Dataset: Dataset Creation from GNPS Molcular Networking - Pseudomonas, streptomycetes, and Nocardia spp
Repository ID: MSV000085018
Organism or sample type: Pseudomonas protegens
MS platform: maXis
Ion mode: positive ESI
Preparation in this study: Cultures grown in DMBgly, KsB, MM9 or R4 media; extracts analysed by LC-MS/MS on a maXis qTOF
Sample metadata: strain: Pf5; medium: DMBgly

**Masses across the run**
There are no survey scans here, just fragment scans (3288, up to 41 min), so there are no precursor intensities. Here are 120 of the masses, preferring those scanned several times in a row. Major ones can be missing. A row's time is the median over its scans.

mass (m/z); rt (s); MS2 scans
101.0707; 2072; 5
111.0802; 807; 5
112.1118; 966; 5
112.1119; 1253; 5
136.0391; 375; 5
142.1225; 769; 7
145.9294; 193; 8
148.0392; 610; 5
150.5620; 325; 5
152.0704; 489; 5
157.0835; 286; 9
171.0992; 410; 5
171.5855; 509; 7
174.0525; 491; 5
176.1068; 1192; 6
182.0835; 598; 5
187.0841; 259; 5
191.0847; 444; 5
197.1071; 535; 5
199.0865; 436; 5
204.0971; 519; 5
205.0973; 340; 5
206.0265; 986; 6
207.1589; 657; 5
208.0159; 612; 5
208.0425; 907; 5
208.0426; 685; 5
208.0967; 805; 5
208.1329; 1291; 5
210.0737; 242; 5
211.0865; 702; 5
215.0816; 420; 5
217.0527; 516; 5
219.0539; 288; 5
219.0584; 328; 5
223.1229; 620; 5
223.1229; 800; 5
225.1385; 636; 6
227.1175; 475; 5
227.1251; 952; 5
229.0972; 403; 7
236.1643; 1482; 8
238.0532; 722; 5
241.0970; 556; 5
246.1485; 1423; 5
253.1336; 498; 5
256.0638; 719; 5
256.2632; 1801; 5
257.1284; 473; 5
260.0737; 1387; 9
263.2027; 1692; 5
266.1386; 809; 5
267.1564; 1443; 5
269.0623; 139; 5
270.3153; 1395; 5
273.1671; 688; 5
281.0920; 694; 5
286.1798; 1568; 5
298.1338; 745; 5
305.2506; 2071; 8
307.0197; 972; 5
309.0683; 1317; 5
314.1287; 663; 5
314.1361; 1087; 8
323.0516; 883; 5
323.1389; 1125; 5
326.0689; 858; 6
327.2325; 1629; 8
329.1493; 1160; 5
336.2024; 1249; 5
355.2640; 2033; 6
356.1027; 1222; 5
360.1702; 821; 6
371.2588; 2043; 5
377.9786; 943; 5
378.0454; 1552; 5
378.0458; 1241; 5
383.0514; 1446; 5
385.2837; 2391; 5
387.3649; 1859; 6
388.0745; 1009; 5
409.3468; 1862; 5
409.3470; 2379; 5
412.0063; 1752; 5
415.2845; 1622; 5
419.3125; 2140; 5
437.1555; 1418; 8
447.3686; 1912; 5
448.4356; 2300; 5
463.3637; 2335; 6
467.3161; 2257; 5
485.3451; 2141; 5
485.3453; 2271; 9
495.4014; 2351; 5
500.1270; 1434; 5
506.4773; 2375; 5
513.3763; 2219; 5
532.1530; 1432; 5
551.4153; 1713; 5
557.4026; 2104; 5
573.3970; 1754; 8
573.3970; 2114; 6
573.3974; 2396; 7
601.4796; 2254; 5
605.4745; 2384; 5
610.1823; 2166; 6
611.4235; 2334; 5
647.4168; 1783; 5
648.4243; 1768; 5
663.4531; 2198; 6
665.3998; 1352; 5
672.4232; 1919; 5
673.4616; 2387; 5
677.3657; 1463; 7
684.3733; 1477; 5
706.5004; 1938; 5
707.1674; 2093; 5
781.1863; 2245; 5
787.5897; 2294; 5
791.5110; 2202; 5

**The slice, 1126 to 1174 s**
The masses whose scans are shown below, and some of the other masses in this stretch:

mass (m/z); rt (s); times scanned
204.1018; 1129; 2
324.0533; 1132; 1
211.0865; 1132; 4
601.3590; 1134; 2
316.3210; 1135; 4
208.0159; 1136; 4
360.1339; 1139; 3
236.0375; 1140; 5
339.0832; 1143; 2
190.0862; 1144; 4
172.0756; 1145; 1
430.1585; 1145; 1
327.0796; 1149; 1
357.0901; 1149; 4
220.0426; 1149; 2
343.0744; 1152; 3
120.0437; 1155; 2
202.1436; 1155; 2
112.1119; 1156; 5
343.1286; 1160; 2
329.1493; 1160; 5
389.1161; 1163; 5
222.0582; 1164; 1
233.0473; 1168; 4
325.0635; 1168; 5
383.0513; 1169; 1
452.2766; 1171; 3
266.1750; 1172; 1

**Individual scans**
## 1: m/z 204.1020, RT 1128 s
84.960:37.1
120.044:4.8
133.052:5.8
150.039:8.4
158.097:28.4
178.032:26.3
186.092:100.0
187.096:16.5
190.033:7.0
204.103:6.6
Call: Ion formula probably C12H14NO2+. This spectrum alone may not be enough to confirm it. Estimated probability 0.80.
Annotated peaks:
  204.103 = precursor
  186.092 = C12H12NO+
  158.097 = C11H12N+
  120.044 = C7H6NO+

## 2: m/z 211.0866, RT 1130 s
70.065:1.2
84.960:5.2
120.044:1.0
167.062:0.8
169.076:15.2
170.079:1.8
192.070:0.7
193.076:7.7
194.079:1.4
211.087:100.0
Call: [M+H]+ of C13H10N2O; best candidate, uncertain: 1-acetyl beta carboline, CC(=O)c1nccc2c1[nH]c1ccccc12. A better scan would help confirm this. Estimated probability 0.68.
Annotated peaks:
  211.087 = precursor
  193.076 = C13H9N2+
  169.076 = C11H9N2+
  120.044 = C7H6NO+
Possible structures for C13H10N2O [M+H]+ (probability):
  1-acetyl beta carboline, CC(=O)c1nccc2c1[nH]c1ccccc12, p=0.68
  1-(3H-benzo[e]benzimidazol-2-yl)ethanone, CC(=O)c1nc2c(ccc3ccccc32)[nH]1, p=0.04
  none of these, p=0.28

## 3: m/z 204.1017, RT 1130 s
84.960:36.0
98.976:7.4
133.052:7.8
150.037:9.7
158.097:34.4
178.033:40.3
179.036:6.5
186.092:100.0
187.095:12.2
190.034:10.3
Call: Ion formula probably C12H14NO2+. This spectrum alone may not be enough to confirm it. Estimated probability 0.84.
Annotated peaks:
  186.092 = C12H12NO+
  158.097 = C11H12N+

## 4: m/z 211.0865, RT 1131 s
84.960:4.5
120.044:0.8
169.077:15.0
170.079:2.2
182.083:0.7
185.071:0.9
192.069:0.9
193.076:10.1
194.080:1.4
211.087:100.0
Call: Ion C13H11N2O+, likely [M+H]+ of C13H10N2O; structure open. Estimated probability 0.95.
Annotated peaks:
  211.087 = precursor
  193.076 = C13H9N2+
  185.071 = C11H9N2O+
  169.077 = C11H9N2+
  120.044 = C7H6NO+

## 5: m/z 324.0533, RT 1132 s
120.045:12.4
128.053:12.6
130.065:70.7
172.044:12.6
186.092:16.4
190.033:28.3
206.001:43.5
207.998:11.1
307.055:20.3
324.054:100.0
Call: Ion C17H11ClN3O2+, likely [M+H]+ of C17H10ClN3O2; structure open. A better scan would help confirm this. Estimated probability 0.73.
Annotated peaks:
  324.054 = precursor
  206.001 = C10H5ClNO2+
  130.065 = C9H8N+
  120.045 = C7H6NO+

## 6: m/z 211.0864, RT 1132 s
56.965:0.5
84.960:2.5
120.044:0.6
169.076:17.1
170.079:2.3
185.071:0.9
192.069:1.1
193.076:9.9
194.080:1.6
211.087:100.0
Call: [M+H]+ of C13H10N2O: 1-acetyl beta carboline, CC(=O)c1nccc2c1[nH]c1ccccc12. Estimated probability 0.91. Class: Harmala alkaloids.
Annotated peaks:
  211.087 = precursor
  193.076 = C13H9N2+
  185.071 = C11H9N2O+
  169.076 = C11H9N2+
Possible structures for C13H10N2O [M+H]+ (probability):
  1-acetyl beta carboline, CC(=O)c1nccc2c1[nH]c1ccccc12, p=0.91
  none of these, p=0.09

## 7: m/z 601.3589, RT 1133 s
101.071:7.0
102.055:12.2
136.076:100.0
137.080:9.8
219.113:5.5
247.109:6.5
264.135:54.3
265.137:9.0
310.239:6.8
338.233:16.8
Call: Ion formula probably C32H49N4O7+. Estimated probability 0.80.
Annotated peaks:
  338.233 = C19H32NO4+
  310.239 = C18H32NO3+
  264.135 = C13H18N3O3+
  219.113 = C12H15N2O2+
  136.076 = C8H10NO+
  102.055 = C4H8NO2+
  101.071 = C4H9N2O+

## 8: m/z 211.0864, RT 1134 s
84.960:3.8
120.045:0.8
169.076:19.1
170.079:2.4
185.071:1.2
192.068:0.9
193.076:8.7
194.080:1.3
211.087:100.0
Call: [M+H]+ of C13H10N2O: 1-acetyl beta carboline, CC(=O)c1nccc2c1[nH]c1ccccc12. Estimated probability 0.90. Class: Harmala alkaloids.
Annotated peaks:
  211.087 = precursor
  193.076 = C13H9N2+
  185.071 = C11H9N2O+
  169.076 = C11H9N2+
  120.045 = C7H6NO+
Possible structures for C13H10N2O [M+H]+ (probability):
  1-acetyl beta carboline, CC(=O)c1nccc2c1[nH]c1ccccc12, p=0.90
  none of these, p=0.10

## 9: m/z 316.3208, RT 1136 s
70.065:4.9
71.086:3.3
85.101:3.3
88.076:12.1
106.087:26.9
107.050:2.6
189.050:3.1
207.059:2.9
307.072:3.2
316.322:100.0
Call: Ion formula probably C19H42NO2+. Estimated probability 0.85.
Annotated peaks:
  316.322 = precursor
  106.087 = C4H12NO2+
  88.076 = C4H10NO+
  85.101 = C6H13+
  71.086 = C5H11+
  70.065 = C4H8N+

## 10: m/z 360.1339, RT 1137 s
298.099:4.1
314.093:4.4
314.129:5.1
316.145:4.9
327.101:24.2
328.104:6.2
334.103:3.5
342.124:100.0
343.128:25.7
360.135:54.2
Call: Ion C21H18N3O3+, likely [M+H]+ of C21H17N3O3; structure open. Estimated probability 0.95.
Annotated peaks:
  360.135 = precursor
  342.124 = C21H16N3O2+
  327.101 = C20H13N3O2+•
  316.145 = C20H18N3O+
  314.129 = C20H16N3O+
  314.093 = C19H12N3O2+

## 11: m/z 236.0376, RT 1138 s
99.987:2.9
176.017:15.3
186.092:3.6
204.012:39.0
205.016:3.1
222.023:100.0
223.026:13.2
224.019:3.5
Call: Ion C11H10NO3S+, likely [M+H]+ of C11H9NO3S; structure open. Estimated probability 1.00.
Annotated peaks:
  222.023 = C10H8NO3S+
  204.012 = C10H6NO2S+
  176.017 = C9H6NOS+
Possible structures for C11H9NO3S [M+H]+ (probability):
  methyl 2-(2-hydroxyphenyl)-thiazole-4-carboxylate, COC(=O)c1csc(-c2ccccc2O)n1, p=0.43
  methyl 2-(4-hydroxyphenyl)-1,3-thiazole-4-carboxylate, COC(=O)c1csc(-c2ccc(O)cc2)n1, p=0.12
  methyl 4-hydroxy-2-sulfanylidene-1H-quinoline-3-carboxylate, COC(=O)c1c(O)c2ccccc2[nH]c1=S, p=0.03
  none of these, p=0.42

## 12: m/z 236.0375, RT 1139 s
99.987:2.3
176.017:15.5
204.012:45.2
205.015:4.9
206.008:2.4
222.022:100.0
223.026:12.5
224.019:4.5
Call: Ion C11H10NO3S+, likely [M+H]+ of C11H9NO3S; structure open. Estimated probability 1.00.
Annotated peaks:
  222.022 = C10H8NO3S+
  204.012 = C10H6NO2S+
  176.017 = C9H6NOS+
Possible structures for C11H9NO3S [M+H]+ (probability):
  methyl 2-(2-hydroxyphenyl)-thiazole-4-carboxylate, COC(=O)c1csc(-c2ccccc2O)n1, p=0.43
  methyl 2-(4-hydroxyphenyl)-1,3-thiazole-4-carboxylate, COC(=O)c1csc(-c2ccc(O)cc2)n1, p=0.12
  methyl 4-hydroxy-2-sulfanylidene-1H-quinoline-3-carboxylate, COC(=O)c1c(O)c2ccccc2[nH]c1=S, p=0.03
  none of these, p=0.42

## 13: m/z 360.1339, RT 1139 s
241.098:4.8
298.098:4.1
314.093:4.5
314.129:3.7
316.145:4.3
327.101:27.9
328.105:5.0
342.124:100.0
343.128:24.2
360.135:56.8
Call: Ion C21H18N3O3+, likely [M+H]+ of C21H17N3O3; structure open. Estimated probability 0.95.
Annotated peaks:
  360.135 = precursor
  342.124 = C21H16N3O2+
  327.101 = C20H13N3O2+•
  316.145 = C20H18N3O+
  314.093 = C19H12N3O2+
  298.098 = C19H12N3O+
  241.098 = C14H13N2O2+

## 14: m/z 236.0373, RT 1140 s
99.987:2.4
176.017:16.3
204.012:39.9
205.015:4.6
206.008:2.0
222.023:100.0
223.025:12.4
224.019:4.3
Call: Ion C11H10NO3S+, likely [M+H]+ of C11H9NO3S; structure open. Estimated probability 1.00.
Annotated peaks:
  222.023 = C10H8NO3S+
  204.012 = C10H6NO2S+
  176.017 = C9H6NOS+
Possible structures for C11H9NO3S [M+H]+ (probability):
  methyl 2-(2-hydroxyphenyl)-thiazole-4-carboxylate, COC(=O)c1csc(-c2ccccc2O)n1, p=0.43
  methyl 2-(4-hydroxyphenyl)-1,3-thiazole-4-carboxylate, COC(=O)c1csc(-c2ccc(O)cc2)n1, p=0.12
  methyl 4-hydroxy-2-sulfanylidene-1H-quinoline-3-carboxylate, COC(=O)c1c(O)c2ccccc2[nH]c1=S, p=0.03
  none of these, p=0.42

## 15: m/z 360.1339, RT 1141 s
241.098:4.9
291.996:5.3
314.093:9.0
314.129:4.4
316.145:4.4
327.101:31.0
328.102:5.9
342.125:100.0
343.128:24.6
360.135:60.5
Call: Ion C21H18N3O3+, likely [M+H]+ of C21H17N3O3; structure open. Estimated probability 0.95.
Annotated peaks:
  360.135 = precursor
  342.125 = C21H16N3O2+
  327.101 = C20H13N3O2+•
  316.145 = C20H18N3O+
  314.129 = C20H16N3O+
  314.093 = C19H12N3O2+
  241.098 = C14H13N2O2+

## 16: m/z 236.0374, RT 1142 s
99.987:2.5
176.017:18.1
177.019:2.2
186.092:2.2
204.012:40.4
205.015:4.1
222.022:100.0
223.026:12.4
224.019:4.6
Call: Ion C11H10NO3S+, likely [M+H]+ of C11H9NO3S; structure open. Estimated probability 1.00.
Annotated peaks:
  222.022 = C10H8NO3S+
  204.012 = C10H6NO2S+
  176.017 = C9H6NOS+
Possible structures for C11H9NO3S [M+H]+ (probability):
  methyl 2-(2-hydroxyphenyl)-thiazole-4-carboxylate, COC(=O)c1csc(-c2ccccc2O)n1, p=0.43
  methyl 2-(4-hydroxyphenyl)-1,3-thiazole-4-carboxylate, COC(=O)c1csc(-c2ccc(O)cc2)n1, p=0.12
  methyl 4-hydroxy-2-sulfanylidene-1H-quinoline-3-carboxylate, COC(=O)c1c(O)c2ccccc2[nH]c1=S, p=0.03
  none of these, p=0.42

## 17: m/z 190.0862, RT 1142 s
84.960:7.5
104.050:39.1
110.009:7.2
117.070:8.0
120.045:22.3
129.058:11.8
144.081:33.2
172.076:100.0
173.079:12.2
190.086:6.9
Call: Ion C11H12NO2+, likely [M+H]+ of C11H11NO2; structure open. Estimated probability 0.95.
Annotated peaks:
  190.086 = precursor
  172.076 = C11H10NO+
  144.081 = C10H10N+
  129.058 = C9H7N+•
  120.045 = C7H6NO+
  117.070 = C9H9+
  104.050 = C7H6N+

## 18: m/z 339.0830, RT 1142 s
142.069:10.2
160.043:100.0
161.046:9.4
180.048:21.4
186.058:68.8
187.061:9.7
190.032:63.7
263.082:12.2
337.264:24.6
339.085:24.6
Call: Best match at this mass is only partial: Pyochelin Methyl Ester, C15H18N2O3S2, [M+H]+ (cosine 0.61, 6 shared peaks). Tentative formulas, best first: C15H19N2O3S2+, score 0.62. Top candidate: [M+H]+ of C15H18N2O3S2. Under C15H19N2O3S2+: fragments: 190.032 C10H8NOS+, 186.058 C8H12NO2S+, 180.048 C9H10NOS+, 160.043 C6H10NO2S+, 142.069 C7H12NS+.

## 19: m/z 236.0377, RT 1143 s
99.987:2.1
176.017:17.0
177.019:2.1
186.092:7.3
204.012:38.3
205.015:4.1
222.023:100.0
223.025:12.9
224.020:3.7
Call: Ion C11H10NO3S+, likely [M+H]+ of C11H9NO3S; structure open. Estimated probability 1.00.
Annotated peaks:
  222.023 = C10H8NO3S+
  204.012 = C10H6NO2S+
  176.017 = C9H6NOS+
Possible structures for C11H9NO3S [M+H]+ (probability):
  methyl 2-(2-hydroxyphenyl)-thiazole-4-carboxylate, COC(=O)c1csc(-c2ccccc2O)n1, p=0.43
  methyl 2-(4-hydroxyphenyl)-1,3-thiazole-4-carboxylate, COC(=O)c1csc(-c2ccc(O)cc2)n1, p=0.12
  methyl 4-hydroxy-2-sulfanylidene-1H-quinoline-3-carboxylate, COC(=O)c1c(O)c2ccccc2[nH]c1=S, p=0.03
  none of these, p=0.42

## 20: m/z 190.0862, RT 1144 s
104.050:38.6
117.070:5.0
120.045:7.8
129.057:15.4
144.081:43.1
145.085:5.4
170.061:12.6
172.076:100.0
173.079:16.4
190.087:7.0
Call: Ion C11H12NO2+, likely [M+H]+ of C11H11NO2; structure open. Estimated probability 0.97.
Annotated peaks:
  190.087 = precursor
  172.076 = C11H10NO+
  144.081 = C10H10N+
  129.057 = C9H7N+•
  120.045 = C7H6NO+
  117.070 = C9H9+
  104.050 = C7H6N+

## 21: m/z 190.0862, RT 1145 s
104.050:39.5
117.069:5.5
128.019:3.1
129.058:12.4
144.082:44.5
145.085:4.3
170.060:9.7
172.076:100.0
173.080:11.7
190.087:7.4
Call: Ion C11H12NO2+, likely [M+H]+ of C11H11NO2; structure open. Estimated probability 0.97.
Annotated peaks:
  190.087 = precursor
  172.076 = C11H10NO+
  144.082 = C10H10N+
  129.058 = C9H7N+•
  117.069 = C9H9+
  104.050 = C7H6N+

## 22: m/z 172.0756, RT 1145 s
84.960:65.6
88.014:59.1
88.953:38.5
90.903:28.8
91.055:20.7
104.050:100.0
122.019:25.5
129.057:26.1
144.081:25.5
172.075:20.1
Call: Ion formula probably C11H10NO+. Much of the strong signal is not assigned to this ion.

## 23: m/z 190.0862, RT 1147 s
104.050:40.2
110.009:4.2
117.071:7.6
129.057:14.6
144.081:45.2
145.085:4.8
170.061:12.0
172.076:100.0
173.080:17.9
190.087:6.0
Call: Ion C11H12NO2+, likely [M+H]+ of C11H11NO2; structure open. Estimated probability 0.97.
Annotated peaks:
  190.087 = precursor
  172.076 = C11H10NO+
  144.081 = C10H10N+
  129.057 = C9H7N+•
  117.071 = C9H9+
  104.050 = C7H6N+

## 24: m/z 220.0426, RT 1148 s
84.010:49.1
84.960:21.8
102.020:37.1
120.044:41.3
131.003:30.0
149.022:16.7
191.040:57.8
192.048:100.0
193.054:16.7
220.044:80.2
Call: Ion C11H10NO2S+, likely [M+H]+ of C11H9NO2S; structure open.

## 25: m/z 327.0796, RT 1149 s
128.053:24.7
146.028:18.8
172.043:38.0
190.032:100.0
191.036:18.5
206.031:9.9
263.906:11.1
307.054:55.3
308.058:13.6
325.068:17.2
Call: Ion formula probably C17H15N2O3S+. Estimated probability 0.72.
Annotated peaks:
  190.032 = C10H8NOS+
  172.043 = C7H10NO2S+
  146.028 = C5H8NO2S+

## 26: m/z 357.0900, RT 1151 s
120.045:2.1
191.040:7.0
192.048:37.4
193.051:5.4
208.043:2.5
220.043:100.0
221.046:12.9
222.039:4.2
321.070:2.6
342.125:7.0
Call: Ion formula probably C18H17N2O4S+. Estimated probability 0.51.
Annotated peaks:
  220.043 = C11H10NO2S+
  192.048 = C10H10NOS+

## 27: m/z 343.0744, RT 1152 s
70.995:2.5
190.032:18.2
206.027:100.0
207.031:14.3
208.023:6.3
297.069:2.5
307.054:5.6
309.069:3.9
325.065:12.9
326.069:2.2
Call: Ion C17H15N2O4S+, likely [M+H]+ of C17H14N2O4S; structure open. Estimated probability 0.96. Class: Benzene and substituted derivatives.
Annotated peaks:
  325.065 = C17H13N2O3S+
  307.054 = C17H11N2O2S+
  206.027 = C10H8NO2S+
  190.032 = C10H8NOS+

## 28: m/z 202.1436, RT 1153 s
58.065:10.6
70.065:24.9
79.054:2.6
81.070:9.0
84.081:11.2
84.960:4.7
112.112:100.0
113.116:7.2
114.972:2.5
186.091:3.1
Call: Ion C10H20NO3+, likely [M+H]+ of C10H19NO3; structure open. Estimated probability 0.99. Class: Piperidines.
Annotated peaks:
  112.112 = C7H14N+
  84.081 = C5H10N+
  81.070 = C6H9+
  70.065 = C4H8N+
  58.065 = C3H8N+

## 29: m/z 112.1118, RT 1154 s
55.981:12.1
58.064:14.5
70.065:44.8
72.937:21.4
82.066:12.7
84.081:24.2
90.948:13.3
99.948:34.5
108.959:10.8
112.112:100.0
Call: Ion C7H14N+, likely [M+H]+ of C7H13N; structure open.

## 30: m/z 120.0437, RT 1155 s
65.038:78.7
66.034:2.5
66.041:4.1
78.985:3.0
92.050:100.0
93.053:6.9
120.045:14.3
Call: Likely 2-Aminobenzoic acid, Nc1ccccc1C(=O)O or a close isomer (C7H7NO2, [M+H-H2O]+). Estimated probability 0.75.
Annotated peaks:
  120.045 = precursor
  92.050 = C6H6N+
  65.038 = C5H5+
Possible structures for C7H7NO2 [M+H-H2O]+ (probability):
  2-Aminobenzoic acid, Nc1ccccc1C(=O)O, p=0.47
  none of these, p=0.53

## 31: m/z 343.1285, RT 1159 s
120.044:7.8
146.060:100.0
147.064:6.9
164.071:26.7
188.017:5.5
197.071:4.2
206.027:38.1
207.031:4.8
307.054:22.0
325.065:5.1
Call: Ion formula probably C18H19N2O5+. Estimated probability 0.64.
Annotated peaks:
  197.071 = C12H9N2O+
  164.071 = C9H10NO2+
  146.060 = C9H8NO+
  120.044 = C7H6NO+
Possible structures for C18H18N2O5 [M+H]+ (probability):
  COC(=O)c1ccccc1NC(=O)C(C)Nc1ccccc1C(=O)O (in silico), p=0.11
  none of these, p=0.89

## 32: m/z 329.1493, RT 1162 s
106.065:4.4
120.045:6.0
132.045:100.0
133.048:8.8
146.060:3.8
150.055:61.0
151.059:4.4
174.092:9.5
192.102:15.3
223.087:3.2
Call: Ion C18H21N2O4+, likely [M+H]+ of C18H20N2O4; structure open. Estimated probability 0.99. Class: Benzene and substituted derivatives.
Annotated peaks:
  192.102 = C11H14NO2+
  174.092 = C11H12NO+
  150.055 = C8H8NO2+
  132.045 = C8H6NO+
  120.045 = C7H6NO+
  106.065 = C7H8N+
Possible structures for C18H20N2O4 [M+H]+ (probability):
  CC(CCNc1ccccc1C(=O)O)Nc1ccccc1C(=O)O (in silico), p=0.11
  none of these, p=0.89

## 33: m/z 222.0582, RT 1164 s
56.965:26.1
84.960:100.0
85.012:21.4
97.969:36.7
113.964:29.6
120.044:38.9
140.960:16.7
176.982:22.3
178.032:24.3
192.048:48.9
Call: Ion formula probably C11H12NO2S+. This spectrum alone may not be enough to confirm it. Much of the strong signal is not assigned to this ion.

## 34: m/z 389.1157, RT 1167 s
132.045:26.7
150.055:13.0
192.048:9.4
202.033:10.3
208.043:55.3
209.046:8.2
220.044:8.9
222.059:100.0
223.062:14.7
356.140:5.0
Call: Ion C19H21N2O5S+, likely [M+H]+ of C19H20N2O5S; structure open. Estimated probability 0.98. Class: Benzene and substituted derivatives.
Annotated peaks:
  222.059 = C11H12NO2S+
  220.044 = C11H10NO2S+
  208.043 = C10H10NO2S+
  202.033 = C11H8NOS+
  192.048 = C10H10NOS+
  150.055 = C8H8NO2+
  132.045 = C8H6NO+

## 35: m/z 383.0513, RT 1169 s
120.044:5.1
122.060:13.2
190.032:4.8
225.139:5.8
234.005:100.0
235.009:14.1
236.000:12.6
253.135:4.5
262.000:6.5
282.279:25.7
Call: Tentative formulas, best first: C19H15N2O3S2+, score 0.27. Fragments with one fitting formula: 122.060 C7H8NO+.

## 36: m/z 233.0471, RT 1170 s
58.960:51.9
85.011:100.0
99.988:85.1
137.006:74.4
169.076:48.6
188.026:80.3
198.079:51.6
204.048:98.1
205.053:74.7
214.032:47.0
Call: Ion C12H10ClN2O+, likely [M+H]+ of C12H9ClN2O; structure open. Much of the strong signal is not assigned to this ion.

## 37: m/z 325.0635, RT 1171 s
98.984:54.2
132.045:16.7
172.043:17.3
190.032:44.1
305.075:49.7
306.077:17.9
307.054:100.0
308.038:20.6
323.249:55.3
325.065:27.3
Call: Ion C17H13N2O3S+, likely [M+H]+ of C17H12N2O3S; structure open.

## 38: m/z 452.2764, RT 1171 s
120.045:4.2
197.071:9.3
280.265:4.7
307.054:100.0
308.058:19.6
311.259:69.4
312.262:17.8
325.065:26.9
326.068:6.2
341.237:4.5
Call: Fragments are those of a lysophosphatidylethanolamine. Mass fits LPE 16:1, C21H42NO7P, as [M+H]+. Double-bond position and branching are not determined.
Annotated peaks:
  311.259 = C19H35O3+
  120.045 = C7H6NO+

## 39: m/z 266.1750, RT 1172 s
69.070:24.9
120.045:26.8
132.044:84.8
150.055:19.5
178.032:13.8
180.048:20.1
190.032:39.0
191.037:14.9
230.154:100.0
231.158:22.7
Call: Ion C15H24NO3+, likely [M+H]+ of C15H23NO3; structure open. Estimated probability 0.72.
Annotated peaks:
  230.154 = C15H20NO+
  150.055 = C8H8NO2+
  132.044 = C8H6NO+
  120.045 = C7H6NO+
  69.070 = C5H9+

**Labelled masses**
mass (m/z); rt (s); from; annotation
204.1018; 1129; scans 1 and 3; tentatively C12H14NO2+
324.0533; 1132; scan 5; probably C17H10ClN3O2 [M+H]+
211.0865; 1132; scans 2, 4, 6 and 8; 1-acetyl beta carboline, C13H10N2O [M+H]+
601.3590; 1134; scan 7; tentatively C32H49N4O7+
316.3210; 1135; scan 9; tentatively C19H42NO2+
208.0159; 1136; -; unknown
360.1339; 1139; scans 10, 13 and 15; probably C21H17N3O3 [M+H]+
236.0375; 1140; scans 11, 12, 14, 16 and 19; probably C11H9NO3S [M+H]+
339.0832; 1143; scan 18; unknown
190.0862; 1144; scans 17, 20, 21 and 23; probably C11H11NO2 [M+H]+
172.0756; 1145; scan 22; tentatively C11H10NO+ (the spectrum may be mixed)
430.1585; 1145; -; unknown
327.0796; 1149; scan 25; tentatively C17H15N2O3S+
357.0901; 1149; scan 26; tentatively C18H17N2O4S+
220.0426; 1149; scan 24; probably C11H9NO2S [M+H]+
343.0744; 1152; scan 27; probably C17H14N2O4S [M+H]+
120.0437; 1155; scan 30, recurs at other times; likely 2-Aminobenzoic acid or an isomer, C7H7NO2 [M+H-H2O]+ (perhaps background, or a peak's tail)
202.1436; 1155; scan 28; probably C10H19NO3 [M+H]+
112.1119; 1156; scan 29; probably C7H13N [M+H]+
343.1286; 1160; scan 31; tentatively C18H19N2O5+
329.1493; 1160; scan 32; probably C18H20N2O4 [M+H]+
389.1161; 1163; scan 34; probably C19H20N2O5S [M+H]+
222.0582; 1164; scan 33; tentatively C11H12NO2S+ (the spectrum may be mixed)
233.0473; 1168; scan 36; probably C12H9ClN2O [M+H]+ (the spectrum may be mixed)
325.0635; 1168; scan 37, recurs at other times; probably C17H12N2O3S [M+H]+ (perhaps background, or a peak's tail)
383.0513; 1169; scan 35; unknown
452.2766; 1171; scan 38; LPE 16:1, C21H42NO7P [M+H]+
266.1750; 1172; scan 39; probably C15H23NO3 [M+H]+